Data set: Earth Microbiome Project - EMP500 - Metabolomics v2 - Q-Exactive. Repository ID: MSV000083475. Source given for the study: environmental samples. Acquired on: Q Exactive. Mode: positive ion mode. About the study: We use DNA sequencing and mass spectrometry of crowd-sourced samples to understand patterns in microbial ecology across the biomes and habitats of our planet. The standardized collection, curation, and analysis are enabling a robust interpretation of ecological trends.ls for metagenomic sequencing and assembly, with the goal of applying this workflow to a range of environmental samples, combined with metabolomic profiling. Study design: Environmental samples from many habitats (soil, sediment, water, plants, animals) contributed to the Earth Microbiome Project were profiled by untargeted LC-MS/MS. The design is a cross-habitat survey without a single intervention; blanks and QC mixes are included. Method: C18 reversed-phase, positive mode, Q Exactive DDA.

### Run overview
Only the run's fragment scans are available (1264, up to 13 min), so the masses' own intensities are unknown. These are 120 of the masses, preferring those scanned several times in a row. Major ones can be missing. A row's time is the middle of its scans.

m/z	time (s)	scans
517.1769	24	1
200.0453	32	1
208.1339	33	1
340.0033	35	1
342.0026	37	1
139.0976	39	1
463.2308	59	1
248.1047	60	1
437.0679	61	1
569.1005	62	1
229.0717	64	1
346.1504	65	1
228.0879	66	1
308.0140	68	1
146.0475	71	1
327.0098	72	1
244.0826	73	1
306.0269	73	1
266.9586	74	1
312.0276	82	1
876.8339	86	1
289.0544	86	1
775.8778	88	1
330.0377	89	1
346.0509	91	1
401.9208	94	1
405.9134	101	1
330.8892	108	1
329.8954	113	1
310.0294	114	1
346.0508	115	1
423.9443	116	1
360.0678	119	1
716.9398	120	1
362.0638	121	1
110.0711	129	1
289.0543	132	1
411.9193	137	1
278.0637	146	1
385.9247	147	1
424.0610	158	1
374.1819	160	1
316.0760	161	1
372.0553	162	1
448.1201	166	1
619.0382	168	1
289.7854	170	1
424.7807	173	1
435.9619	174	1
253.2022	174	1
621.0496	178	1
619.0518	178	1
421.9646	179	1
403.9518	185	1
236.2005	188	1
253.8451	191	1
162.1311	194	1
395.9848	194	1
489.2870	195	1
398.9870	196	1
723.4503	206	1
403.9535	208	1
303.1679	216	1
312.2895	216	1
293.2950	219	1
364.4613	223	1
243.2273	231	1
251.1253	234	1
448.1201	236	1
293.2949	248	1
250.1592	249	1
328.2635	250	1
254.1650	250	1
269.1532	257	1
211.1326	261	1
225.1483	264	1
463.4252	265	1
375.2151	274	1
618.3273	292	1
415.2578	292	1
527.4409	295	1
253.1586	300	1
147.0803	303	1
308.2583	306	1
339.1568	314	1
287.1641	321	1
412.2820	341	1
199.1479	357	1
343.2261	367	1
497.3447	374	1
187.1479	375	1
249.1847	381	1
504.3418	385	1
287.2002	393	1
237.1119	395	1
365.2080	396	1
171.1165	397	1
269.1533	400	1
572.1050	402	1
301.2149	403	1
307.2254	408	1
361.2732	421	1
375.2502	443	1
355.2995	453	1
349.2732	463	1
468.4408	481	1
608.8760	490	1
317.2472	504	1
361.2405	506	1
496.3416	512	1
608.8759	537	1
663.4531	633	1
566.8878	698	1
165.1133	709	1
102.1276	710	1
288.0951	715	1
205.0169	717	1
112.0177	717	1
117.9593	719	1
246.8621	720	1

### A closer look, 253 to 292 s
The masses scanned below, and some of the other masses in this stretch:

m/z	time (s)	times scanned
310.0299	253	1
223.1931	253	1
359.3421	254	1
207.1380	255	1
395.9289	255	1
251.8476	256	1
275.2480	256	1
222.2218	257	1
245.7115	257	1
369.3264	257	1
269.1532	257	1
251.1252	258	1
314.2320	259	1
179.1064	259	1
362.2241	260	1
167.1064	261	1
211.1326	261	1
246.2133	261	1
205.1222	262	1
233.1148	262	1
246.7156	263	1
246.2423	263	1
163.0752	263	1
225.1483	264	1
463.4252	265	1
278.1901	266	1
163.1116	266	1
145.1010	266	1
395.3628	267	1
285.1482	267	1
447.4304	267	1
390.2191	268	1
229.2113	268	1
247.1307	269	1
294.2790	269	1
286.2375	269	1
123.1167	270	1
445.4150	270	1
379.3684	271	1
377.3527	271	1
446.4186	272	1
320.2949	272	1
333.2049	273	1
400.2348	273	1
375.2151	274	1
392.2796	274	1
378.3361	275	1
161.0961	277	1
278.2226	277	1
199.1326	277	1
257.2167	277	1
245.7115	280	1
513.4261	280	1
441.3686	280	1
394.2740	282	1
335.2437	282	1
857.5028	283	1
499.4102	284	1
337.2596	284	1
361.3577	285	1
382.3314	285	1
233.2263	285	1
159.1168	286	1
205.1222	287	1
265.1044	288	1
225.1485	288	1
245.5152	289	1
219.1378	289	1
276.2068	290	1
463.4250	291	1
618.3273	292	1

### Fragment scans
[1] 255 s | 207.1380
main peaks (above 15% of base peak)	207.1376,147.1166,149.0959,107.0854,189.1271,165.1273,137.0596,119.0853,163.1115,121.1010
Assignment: C13H19O2+; most likely C13H18O2 as [M+H]+. No structure assigned.
Annotated peaks: 107.0854 C8H11+ (loss of C5H8O2) | 119.0853 C9H11+ (loss of C4H8O2) | 121.1010 C9H13+ (loss of C4H6O2) | 137.0596 C8H9O2+ (loss of C5H10) | 147.1166 C11H15+ (loss of C2H4O2) | 149.0959 C10H13O+ (loss of C3H6O) | 163.1115 C11H15O+ (loss of C2H4O) | 165.1273 C11H17O+ (loss of C2H2O) | 189.1271 C13H17O+ (loss of H2O) | 207.1376 C13H19O2+ precursor
Candidates for C13H18O2 [M+H]+, with the chance of each: 4-Oxo-b-ionone, CC(=O)C=CC1=C(C)C(=O)CCC1(C)C, p=0.07 | CC1=CCC2(O1)C(C)=CC(=O)CC2(C)C, p=0.06 | 3,5,5-trimethyl-4-[(E)-3-oxobut-1-enyl]cyclohex-3-en-1-one, CC(=O)C=CC1=C(C)CC(=O)CC1(C)C, p=0.05 | other, p=0.82

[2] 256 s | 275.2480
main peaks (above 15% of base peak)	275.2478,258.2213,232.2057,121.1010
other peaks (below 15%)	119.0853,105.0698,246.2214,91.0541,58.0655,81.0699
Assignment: C18H31N2+; most likely C18H30N2 as [M+H]+. No structure assigned.
Annotated peaks: 58.0655 C3H8N+ | 81.0699 C6H9+ (loss of C12H22N2) | 91.0541 C7H7+ (loss of C11H24N2) | 105.0698 C8H9+ (loss of C10H22N2) | 119.0853 C9H11+ (loss of C9H20N2) | 121.1010 C9H13+ (loss of C9H18N2) | 232.2057 C16H26N+ (loss of C2H5N) | 246.2214 C17H28N+ (loss of CH3N) | 258.2213 C18H28N+ (loss of NH3) | 275.2478 C18H31N2+ precursor
Candidates for C18H30N2 [M+H]+, with the chance of each: 4,13-diazapentacyclo[9.7.1.12,6.015,19.010,20]icosane, C1CC2CNCC3C4CCCC5CNCC(C(C1)C23)C54, p=0.09 | CCC1(CN)C2CC(C3C4C=CC(C4)C32)C1(CC)CN, p=0.05 | other, p=0.86

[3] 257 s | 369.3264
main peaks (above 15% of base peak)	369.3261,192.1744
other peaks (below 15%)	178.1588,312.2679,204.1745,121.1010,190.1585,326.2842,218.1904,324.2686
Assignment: C25H41N2+; most likely C25H40N2 as [M+H]+. No structure assigned.
Annotated peaks: 121.1010 C9H13+ | 178.1588 C12H20N+ (loss of C13H21N) | 190.1585 C13H20N+ (loss of C12H21N) | 192.1744 C13H22N+ (loss of C12H19N) | 204.1745 C14H22N+ (loss of C11H19N) | 218.1904 C15H24N+ (loss of C10H17N) | 312.2679 C22H34N+ (loss of C3H7N) | 324.2686 C23H34N+ (loss of C2H7N) | 326.2842 C23H36N+ (loss of C2H5N) | 369.3261 C25H41N2+ precursor
Candidates for C25H40N2 [M+H]+, with the chance of each: Haliclonadiamine, C1=CC2C(CC3CCCCC32)NCCCNC2CC3CCCCC3C2C=C1, p=0.13 | other, p=0.87

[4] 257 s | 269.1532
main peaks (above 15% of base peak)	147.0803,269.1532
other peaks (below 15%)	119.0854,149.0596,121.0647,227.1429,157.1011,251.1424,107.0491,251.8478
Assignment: The ion is C18H21O2+.
Annotated peaks: 107.0491 C7H7O+ (loss of C11H14O) | 119.0854 C9H11+ (loss of C9H10O2) | 121.0647 C8H9O+ (loss of C10H12O) | 147.0803 C10H11O+ (loss of C8H10O) | 149.0596 C9H9O2+ (loss of C9H12) | 157.1011 C12H13+ (loss of C6H8O2) | 227.1429 C16H19O+ (loss of C2H2O) | 251.1424 C18H19O+ (loss of H2O) | 269.1532 C18H21O2+ precursor

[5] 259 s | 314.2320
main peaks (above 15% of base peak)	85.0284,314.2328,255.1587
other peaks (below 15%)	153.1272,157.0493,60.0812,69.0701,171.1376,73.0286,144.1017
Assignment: Lipid CAR 10:1 (C17H32NO4, [M]+), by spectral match. Double-bond position and branching are not determined.
Annotated peaks: 60.0812 C3H10N+ | 85.0284 C4H5O2+ | 153.1272 C10H17O+ (loss of C7H15NO3) | 255.1587 C14H23O4+ (loss of C3H9N) | 314.2328 C17H32NO4+ precursor

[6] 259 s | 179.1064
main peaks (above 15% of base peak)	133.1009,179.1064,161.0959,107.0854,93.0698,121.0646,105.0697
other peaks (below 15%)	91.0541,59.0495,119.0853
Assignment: The ion is C11H15O2+.
Annotated peaks: 59.0495 C3H7O+ (loss of C8H8O) | 91.0541 C7H7+ (loss of C4H8O2) | 93.0698 C7H9+ (loss of C4H6O2) | 105.0697 C8H9+ (loss of C3H6O2) | 107.0854 C8H11+ (loss of C3H4O2) | 119.0853 C9H11+ (loss of C2H4O2) | 121.0646 C8H9O+ (loss of C3H6O) | 133.1009 C10H13+ (loss of CH2O2) | 161.0959 C11H13O+ (loss of H2O) | 179.1064 C11H15O2+ precursor

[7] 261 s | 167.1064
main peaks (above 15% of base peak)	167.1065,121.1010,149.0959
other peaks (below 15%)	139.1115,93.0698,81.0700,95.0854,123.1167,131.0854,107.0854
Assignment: C10H15O2+; most likely C10H14O2 as [M+H]+. No structure assigned.
Annotated peaks: 81.0700 C6H9+ (loss of C4H6O2) | 93.0698 C7H9+ (loss of C3H6O2) | 95.0854 C7H11+ (loss of C3H4O2) | 107.0854 C8H11+ (loss of C2H4O2) | 121.1010 C9H13+ (loss of CH2O2) | 123.1167 C9H15+ (loss of CO2) | 131.0854 C10H11+ (loss of 2 H2O) | 139.1115 C9H15O+ (loss of CO) | 149.0959 C10H13O+ (loss of H2O) | 167.1065 C10H15O2+ precursor

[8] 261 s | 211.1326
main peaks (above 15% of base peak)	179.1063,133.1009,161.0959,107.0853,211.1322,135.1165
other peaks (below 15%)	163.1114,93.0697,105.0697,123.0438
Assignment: The ion is C12H19O3+.
Annotated peaks: 93.0697 C7H9+ (loss of C5H10O3) | 105.0697 C8H9+ (loss of C4H10O3) | 107.0853 C8H11+ (loss of C4H8O3) | 123.0438 C7H7O2+ (loss of C5H12O) | 133.1009 C10H13+ (loss of C2H6O3) | 135.1165 C10H15+ (loss of C2H4O3) | 161.0959 C11H13O+ | 163.1114 C11H15O+ (loss of CH4O2) | 179.1063 C11H15O2+ (loss of CH4O) | 211.1322 C12H19O3+ precursor

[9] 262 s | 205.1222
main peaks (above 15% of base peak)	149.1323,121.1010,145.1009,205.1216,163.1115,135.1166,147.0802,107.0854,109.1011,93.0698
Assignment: The ion is C13H17O2+.
Annotated peaks: 93.0698 C7H9+ (loss of C6H8O2) | 107.0854 C8H11+ (loss of C5H6O2) | 109.1011 C8H13+ (loss of C5H4O2) | 121.1010 C9H13+ (loss of C4H4O2) | 135.1166 C10H15+ (loss of C3H2O2) | 145.1009 C11H13+ (loss of C2H4O2) | 147.0802 C10H11O+ (loss of C3H6O) | 149.1323 C11H17+ (loss of C2O2) | 163.1115 C11H15O+ (loss of C2H2O) | 205.1216 C13H17O2+ precursor

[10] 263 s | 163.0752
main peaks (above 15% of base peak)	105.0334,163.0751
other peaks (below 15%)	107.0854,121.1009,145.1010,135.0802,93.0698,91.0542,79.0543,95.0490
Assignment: The ion is C10H11O2+.
Annotated peaks: 105.0334 C7H5O+ (loss of C3H6O) | 107.0854 C8H11+ (loss of C2O2) | 135.0802 C9H11O+ (loss of CO) | 163.0751 C10H11O2+ precursor

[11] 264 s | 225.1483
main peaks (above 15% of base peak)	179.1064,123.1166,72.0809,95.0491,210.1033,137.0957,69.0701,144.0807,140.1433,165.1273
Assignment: C13H21O3+; most likely C13H20O3 as [M+H]+. No structure assigned.
Annotated peaks: 69.0701 C5H9+ (loss of C8H12O3) | 95.0491 C6H7O+ (loss of C7H14O2) | 123.1166 C9H15+ (loss of C4H6O3) | 137.0957 C9H13O+ (loss of C4H8O2) | 165.1273 C11H17O+ (loss of C2H4O2) | 179.1064 C11H15O2+ (loss of C2H6O)

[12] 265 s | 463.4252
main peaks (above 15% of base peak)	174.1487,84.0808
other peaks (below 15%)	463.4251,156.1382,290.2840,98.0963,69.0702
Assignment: The ion is C29H55N2O2+.
Annotated peaks: 84.0808 C5H10N+ | 156.1382 C9H18NO+ | 174.1487 C9H20NO2+ | 290.2840 C20H36N+ (loss of C9H19NO2) | 463.4251 C29H55N2O2+ precursor

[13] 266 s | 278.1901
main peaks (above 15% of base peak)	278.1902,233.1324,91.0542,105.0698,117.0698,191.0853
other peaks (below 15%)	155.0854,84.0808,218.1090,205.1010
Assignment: Amitriptyline, C20H23N, [M+H]+, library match (level 2). SMILES CN(C)CCC=C1c2ccccc2CCc2ccccc21 Stereochemistry is not determined.
Annotated peaks: 84.0808 C5H10N+ (loss of C15H14) | 91.0542 C7H7+ benzyl/tropylium | 105.0698 C8H9+ (loss of C12H15N) | 117.0698 C9H9+ (loss of C11H15N) | 155.0854 C12H11+ (loss of C8H13N) | 191.0853 C15H11+ (loss of C5H13N) | 205.1010 C16H13+ (*C=C1c2ccccc2CCc2ccccc21) | 218.1090 C17H14+• | 233.1324 C18H17+ (loss of C2H7N) | 278.1902 C20H24N+ precursor

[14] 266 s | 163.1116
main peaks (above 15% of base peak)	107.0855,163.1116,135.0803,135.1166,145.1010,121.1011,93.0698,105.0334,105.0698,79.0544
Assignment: The ion is C11H15O+.
Annotated peaks: 79.0544 C6H7+ (loss of C5H8O) | 93.0698 C7H9+ (loss of C4H6O) | 105.0334 C7H5O+ (loss of C4H10) | 105.0698 C8H9+ (loss of C3H6O) | 107.0855 C8H11+ (loss of C3H4O) | 121.1011 C9H13+ (loss of C2H2O) | 135.0803 C9H11O+ (loss of C2H4) | 135.1166 C10H15+ (loss of CO) | 145.1010 C11H13+ (loss of H2O) | 163.1116 C11H15O+ precursor

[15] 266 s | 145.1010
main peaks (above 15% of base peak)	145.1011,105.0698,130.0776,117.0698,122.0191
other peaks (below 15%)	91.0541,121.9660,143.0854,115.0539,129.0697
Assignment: The ion is C11H13+.
Annotated peaks: 91.0541 C7H7+ (loss of C4H6) | 105.0698 C8H9+ (loss of C3H4) | 115.0539 C9H7+ (loss of C2H6) | 117.0698 C9H9+ (loss of C2H4) | 129.0697 C10H9+ (loss of CH4) | 130.0776 C10H10+• | 145.1011 C11H13+ precursor

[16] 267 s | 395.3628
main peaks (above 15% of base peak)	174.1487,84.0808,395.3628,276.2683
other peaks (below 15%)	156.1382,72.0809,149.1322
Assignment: Ion formula probably C24H47N2O2+.
Annotated peaks: 84.0808 C5H10N+ | 156.1382 C9H18NO+ | 174.1487 C9H20NO2+ | 276.2683 C19H34N+ (loss of C5H13NO2) | 395.3628 C24H47N2O2+ precursor

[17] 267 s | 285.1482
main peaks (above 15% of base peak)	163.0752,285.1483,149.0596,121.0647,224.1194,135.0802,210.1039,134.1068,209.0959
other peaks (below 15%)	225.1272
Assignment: The ion is C18H21O3+.
Annotated peaks: 121.0647 C8H9O+ (loss of C10H12O2) | 135.0802 C9H11O+ (loss of C9H10O2) | 149.0596 C9H9O2+ (loss of C9H12O) | 163.0752 C10H11O2+ (loss of C8H10O) | 209.0959 C15H13O+ (loss of C3H8O2) | 210.1039 C15H14O+• | 224.1194 C16H16O+• | 225.1272 C16H17O+ (loss of C2H4O2) | 285.1483 C18H21O3+ precursor

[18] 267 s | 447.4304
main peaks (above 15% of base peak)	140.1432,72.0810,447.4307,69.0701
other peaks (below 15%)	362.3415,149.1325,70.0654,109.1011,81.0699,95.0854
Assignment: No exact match. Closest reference: FA 20:2 amide of putrescine ([M+H]+ 379.3683), shifted by +68.0626 (+C5H8). That gives C29H54N2O ([M+H]+). The formula is firmer than the structure.
Annotated peaks: 69.0701 C5H9+ | 70.0654 C4H8N+ | 72.0810 C4H10N+ | 81.0699 C6H9+ | 95.0854 C7H11+ | 109.1011 C8H13+ | 140.1432 C9H18N+ | 149.1325 C11H17+ | 362.3415 C24H44NO+ (loss of C5H11N) | 447.4307 C29H55N2O+ precursor

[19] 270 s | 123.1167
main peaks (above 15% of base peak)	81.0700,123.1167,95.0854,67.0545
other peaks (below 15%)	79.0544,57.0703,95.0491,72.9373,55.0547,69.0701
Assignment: The ion is C9H15+.
Annotated peaks: 57.0703 C4H9+ (loss of C5H6) | 67.0545 C5H7+ (loss of C4H8) | 79.0544 C6H7+ (loss of C3H8) | 81.0700 C6H9+ (loss of C3H6) | 95.0854 C7H11+ (loss of C2H4) | 123.1167 C9H15+ precursor

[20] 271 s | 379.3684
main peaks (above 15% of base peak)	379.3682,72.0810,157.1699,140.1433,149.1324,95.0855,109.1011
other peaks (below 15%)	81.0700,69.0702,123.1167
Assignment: C24H47N2O+; most likely C24H46N2O as [M+H]+. No structure assigned.
Annotated peaks: 69.0702 C5H9+ | 72.0810 C4H10N+ | 81.0700 C6H9+ | 95.0855 C7H11+ | 109.1011 C8H13+ | 123.1167 C9H15+ | 140.1433 C9H18N+ | 149.1324 C11H17+ | 157.1699 C9H21N2+ | 379.3682 C24H47N2O+ precursor

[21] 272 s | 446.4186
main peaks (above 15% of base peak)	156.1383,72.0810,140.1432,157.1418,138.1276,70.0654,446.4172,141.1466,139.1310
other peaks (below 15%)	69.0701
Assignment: Tentatively CC(C)=CCNCCCCN(CC=C(C)C)CC1C(C)=CCC2C(C)(C)C(O)CCC12C (C29H52N2O, [M+H]+). The selected precursor is its M+1 isotope peak.

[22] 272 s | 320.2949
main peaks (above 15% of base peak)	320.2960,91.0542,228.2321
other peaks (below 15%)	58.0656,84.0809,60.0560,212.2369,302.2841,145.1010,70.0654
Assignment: C21H38NO+; most likely C21H38NO as [M]+. No structure assigned. Class: Benzene and substituted derivatives.
Annotated peaks: 58.0656 C3H8N+ | 84.0809 C5H10N+ | 91.0542 C7H7+ | 212.2369 C14H30N+ (loss of C7H8O) | 228.2321 C14H30NO+ (loss of C7H8) | 302.2841 C21H36N+ (loss of H2O) | 320.2960 C21H38NO+ precursor
Candidates for C21H38NO [M]+, with the chance of each: benzyl-(12-hydroxydodecyl)-dimethylazanium, C[N+](C)(CCCCCCCCCCCCO)Cc1ccccc1, p=0.48 | benzyl-(2-hydroxydodecyl)-dimethylazanium, CCCCCCCCCCC(O)C[N+](C)(C)Cc1ccccc1, p=0.12 | benzyl-(11-hydroxydodecyl)-dimethylazanium, CC(O)CCCCCCCCCC[N+](C)(C)Cc1ccccc1, p=0.10 | other, p=0.30

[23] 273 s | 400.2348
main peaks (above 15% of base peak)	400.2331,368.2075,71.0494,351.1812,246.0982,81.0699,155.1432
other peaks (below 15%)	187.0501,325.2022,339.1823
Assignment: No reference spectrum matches. No confident formula. Precursor loses CH4O to 368.2075, C2H5NO2 to 325.2022. Fragments with one fitting formula: 155.1432 C10H19O+, 81.0699 C6H9+, 71.0494 C4H7O+.

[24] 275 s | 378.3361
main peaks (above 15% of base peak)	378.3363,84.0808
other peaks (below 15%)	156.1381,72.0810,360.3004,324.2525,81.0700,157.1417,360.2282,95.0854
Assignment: Ion formula probably C24H44NO2+.
Annotated peaks: 72.0810 C4H10N+ | 81.0700 C6H9+ | 84.0808 C5H10N+ | 95.0854 C7H11+ | 156.1381 C9H18NO+ | 378.3363 C24H44NO2+ precursor
Candidates for C24H43NO2 [M+H]+, with the chance of each: CC(NCCCO)C1CCC2C3CCC4CC(O)CCC4(C)C3CCC12C, p=0.08 | CC(C)CCNC1CC2(C)C(CCC3C4CCC(O)C4(C)CCC32)CC1O, p=0.03 | other, p=0.89

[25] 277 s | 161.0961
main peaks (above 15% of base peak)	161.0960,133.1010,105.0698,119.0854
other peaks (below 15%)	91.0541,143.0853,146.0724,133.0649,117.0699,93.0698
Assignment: The ion is C11H13O+.
Annotated peaks: 91.0541 C7H7+ (loss of C4H6O) | 93.0698 C7H9+ (loss of C4H4O) | 105.0698 C8H9+ (loss of C3H4O) | 117.0699 C9H9+ (loss of C2H4O) | 119.0854 C9H11+ (loss of C2H2O) | 133.0649 C9H9O+ (loss of C2H4) | 133.1010 C10H13+ (loss of CO) | 143.0853 C11H11+ (loss of H2O) | 146.0724 C10H10O+• | 161.0960 C11H13O+ precursor

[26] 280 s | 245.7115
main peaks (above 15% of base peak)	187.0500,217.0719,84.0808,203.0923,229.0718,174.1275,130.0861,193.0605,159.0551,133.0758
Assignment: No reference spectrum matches. No confident formula.

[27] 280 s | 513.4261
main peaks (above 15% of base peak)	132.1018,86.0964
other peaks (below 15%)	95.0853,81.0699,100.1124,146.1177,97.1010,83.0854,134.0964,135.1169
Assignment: The ion is C29H57N2O5+. Class: Carboxylic acids and derivatives.
Annotated peaks: 81.0699 C6H9+ | 83.0854 C6H11+ | 86.0964 C5H12N+ | 95.0853 C7H11+ | 97.1010 C7H13+ | 100.1124 C6H14N+ | 132.1018 C6H14NO2+ | 134.0964 C9H12N+ | 135.1169 C10H15+ | 146.1177 C7H16NO2+

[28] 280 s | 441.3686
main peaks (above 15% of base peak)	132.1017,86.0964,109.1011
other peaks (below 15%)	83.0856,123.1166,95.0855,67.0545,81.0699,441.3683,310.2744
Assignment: C25H49N2O4+; most likely C25H48N2O4 as [M+H]+. No structure assigned.
Annotated peaks: 67.0545 C5H7+ | 81.0699 C6H9+ | 83.0856 C6H11+ | 86.0964 C5H12N+ | 95.0855 C7H11+ | 109.1011 C8H13+ | 123.1166 C9H15+ | 132.1017 C6H14NO2+ | 441.3683 C25H49N2O4+ precursor

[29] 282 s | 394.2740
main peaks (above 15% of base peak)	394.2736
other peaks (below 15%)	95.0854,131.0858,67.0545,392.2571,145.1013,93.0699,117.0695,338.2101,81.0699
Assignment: The ion is C26H36NO2+.
Annotated peaks: 67.0545 C5H7+ | 81.0699 C6H9+ | 93.0699 C7H9+ | 95.0854 C7H11+ | 117.0695 C9H9+ | 131.0858 C10H11+ | 145.1013 C11H13+ | 338.2101 C22H28NO2+ (loss of C4H8) | 394.2736 C26H36NO2+ precursor

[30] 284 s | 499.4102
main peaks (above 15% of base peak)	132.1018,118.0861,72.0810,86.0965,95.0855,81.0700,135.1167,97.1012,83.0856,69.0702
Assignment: The ion is C28H55N2O5+.
Annotated peaks: 69.0702 C5H9+ | 72.0810 C4H10N+ | 81.0700 C6H9+ | 83.0856 C6H11+ | 86.0965 C5H12N+ | 95.0855 C7H11+ | 97.1012 C7H13+ | 118.0861 C5H12NO2+ | 132.1018 C6H14NO2+ | 135.1167 C10H15+

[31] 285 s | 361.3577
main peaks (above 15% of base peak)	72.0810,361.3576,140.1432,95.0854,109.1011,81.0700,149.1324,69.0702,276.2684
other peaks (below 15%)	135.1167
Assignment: C24H45N2+; most likely C24H44N2 as [M+H]+. No structure assigned.
Annotated peaks: 69.0702 C5H9+ | 72.0810 C4H10N+ | 81.0700 C6H9+ | 95.0854 C7H11+ | 109.1011 C8H13+ | 135.1167 C10H15+ | 140.1432 C9H18N+ | 149.1324 C11H17+ | 276.2684 C19H34N+ (loss of C5H11N) | 361.3576 C24H45N2+ precursor

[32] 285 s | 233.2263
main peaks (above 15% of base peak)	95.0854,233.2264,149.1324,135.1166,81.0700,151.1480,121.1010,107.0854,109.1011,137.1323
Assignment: The ion is C17H29+.
Annotated peaks: 81.0700 C6H9+ (loss of C11H20) | 95.0854 C7H11+ (loss of C10H18) | 107.0854 C8H11+ (loss of C9H18) | 109.1011 C8H13+ (loss of C9H16) | 121.1010 C9H13+ (loss of C8H16) | 135.1166 C10H15+ (loss of C7H14) | 137.1323 C10H17+ (loss of C7H12) | 149.1324 C11H17+ (loss of C6H12) | 151.1480 C11H19+ (loss of C6H10) | 233.2264 C17H29+ precursor

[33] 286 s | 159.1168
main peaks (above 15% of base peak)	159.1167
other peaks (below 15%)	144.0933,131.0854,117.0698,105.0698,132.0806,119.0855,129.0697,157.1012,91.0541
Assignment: The ion is C12H15+.
Annotated peaks: 91.0541 C7H7+ (loss of C5H8) | 105.0698 C8H9+ (loss of C4H6) | 117.0698 C9H9+ (loss of C3H6) | 119.0855 C9H11+ (loss of C3H4) | 129.0697 C10H9+ (loss of C2H6) | 131.0854 C10H11+ (loss of C2H4) | 144.0933 C11H12+• | 159.1167 C12H15+ precursor

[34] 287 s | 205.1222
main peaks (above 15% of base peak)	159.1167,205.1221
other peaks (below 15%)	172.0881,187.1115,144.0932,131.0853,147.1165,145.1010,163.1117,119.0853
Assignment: The ion is C13H17O2+.
Annotated peaks: 131.0853 C10H11+ (loss of C3H6O2) | 145.1010 C11H13+ (loss of C2H4O2) | 147.1165 C11H15+ (loss of C2H2O2) | 159.1167 C12H15+ (loss of CH2O2) | 163.1117 C11H15O+ (loss of C2H2O) | 172.0881 C12H12O+• | 187.1115 C13H15O+ (loss of H2O) | 205.1221 C13H17O2+ precursor

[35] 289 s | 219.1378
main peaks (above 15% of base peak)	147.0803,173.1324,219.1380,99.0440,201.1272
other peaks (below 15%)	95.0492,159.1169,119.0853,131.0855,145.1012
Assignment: The ion is C14H19O2+.
Annotated peaks: 95.0492 C6H7O+ (loss of C8H12O) | 99.0440 C5H7O2+ (loss of C9H12) | 119.0853 C9H11+ (loss of C5H8O2) | 131.0855 C10H11+ (loss of C4H8O2) | 145.1012 C11H13+ (loss of C3H6O2) | 147.0803 C10H11O+ (loss of C4H8O) | 159.1169 C12H15+ (loss of C2H4O2) | 173.1324 C13H17+ (loss of CH2O2) | 201.1272 C14H17O+ (loss of H2O) | 219.1380 C14H19O2+ precursor

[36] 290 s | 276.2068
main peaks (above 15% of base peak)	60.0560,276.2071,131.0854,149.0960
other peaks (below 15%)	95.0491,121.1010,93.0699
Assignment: Likely CC(=CCNC(=N)N)CCC=C(C)Cc1cc(C)co1 (C16H25N3O, [M+H]+). Class: Prenol lipids.
Annotated peaks: 95.0491 C6H7O+ (*Cc1cc(C)co1) | 121.1010 C9H13+ (loss of C7H13N3O) | 131.0854 C10H11+ (loss of C6H15N3O) | 149.0960 C10H13O+ (*CC=C(C)Cc1cc(C)co1) | 276.2071 C16H26N3O+ precursor
Candidates for C16H25N3O [M+H]+, with the chance of each: CC(=CCNC(=N)N)CCC=C(C)Cc1cc(C)co1, p=0.80 | other, p=0.20

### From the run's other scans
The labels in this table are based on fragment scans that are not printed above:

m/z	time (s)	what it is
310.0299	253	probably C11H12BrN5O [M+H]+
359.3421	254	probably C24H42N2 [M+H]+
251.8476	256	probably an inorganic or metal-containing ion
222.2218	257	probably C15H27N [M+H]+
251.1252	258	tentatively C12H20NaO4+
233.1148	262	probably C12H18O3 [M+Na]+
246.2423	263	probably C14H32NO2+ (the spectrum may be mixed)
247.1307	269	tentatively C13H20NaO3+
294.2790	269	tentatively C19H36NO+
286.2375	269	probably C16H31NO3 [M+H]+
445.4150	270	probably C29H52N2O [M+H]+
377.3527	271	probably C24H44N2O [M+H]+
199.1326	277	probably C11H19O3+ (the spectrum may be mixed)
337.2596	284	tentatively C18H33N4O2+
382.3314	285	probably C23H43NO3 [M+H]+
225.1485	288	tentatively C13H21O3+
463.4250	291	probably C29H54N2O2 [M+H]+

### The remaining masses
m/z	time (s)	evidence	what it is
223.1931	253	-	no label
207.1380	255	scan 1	probably C13H18O2 [M+H]+
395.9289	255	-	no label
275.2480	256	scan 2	probably C18H30N2 [M+H]+
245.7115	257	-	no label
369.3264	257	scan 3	probably C25H40N2 [M+H]+
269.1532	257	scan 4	C18H21O2+
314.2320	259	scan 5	putatively CAR 10:1, C17H32NO4 [M]+
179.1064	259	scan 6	C11H15O2+
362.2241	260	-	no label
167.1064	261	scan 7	probably C10H14O2 [M+H]+
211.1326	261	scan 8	C12H19O3+
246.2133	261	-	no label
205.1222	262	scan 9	C13H17O2+
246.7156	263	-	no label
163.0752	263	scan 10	C10H11O2+
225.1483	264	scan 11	probably C13H20O3 [M+H]+
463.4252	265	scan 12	C29H55N2O2+
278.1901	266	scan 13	putatively Amitriptyline, C20H23N [M+H]+
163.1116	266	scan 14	C11H15O+
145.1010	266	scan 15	C11H13+
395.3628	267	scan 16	tentatively C24H47N2O2+
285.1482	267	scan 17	C18H21O3+
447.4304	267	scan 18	probably C29H54N2O [M+H]+
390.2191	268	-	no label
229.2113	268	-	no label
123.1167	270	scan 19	C9H15+
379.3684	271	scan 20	probably C24H46N2O [M+H]+
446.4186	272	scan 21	perhaps an isotope peak of C29H53N2O+
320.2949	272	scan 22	probably C21H38NO [M]+
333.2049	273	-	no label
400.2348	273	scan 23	no label
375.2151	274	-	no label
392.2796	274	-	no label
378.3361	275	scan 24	tentatively C24H44NO2+
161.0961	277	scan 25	C11H13O+
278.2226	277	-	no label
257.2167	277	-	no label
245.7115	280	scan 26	no label
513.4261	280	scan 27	C29H57N2O5+
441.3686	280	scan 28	probably C25H48N2O4 [M+H]+
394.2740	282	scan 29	C26H36NO2+
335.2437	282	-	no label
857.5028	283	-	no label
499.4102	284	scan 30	C28H55N2O5+
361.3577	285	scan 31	probably C24H44N2 [M+H]+
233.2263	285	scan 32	C17H29+
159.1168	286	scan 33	C12H15+
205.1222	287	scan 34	C13H17O2+
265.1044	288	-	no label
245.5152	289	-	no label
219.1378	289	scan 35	C14H19O2+
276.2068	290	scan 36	likely CC(=CCNC(=N)N)CCC=C(C)Cc1cc(C)co1, C16H25N3O [M+H]+
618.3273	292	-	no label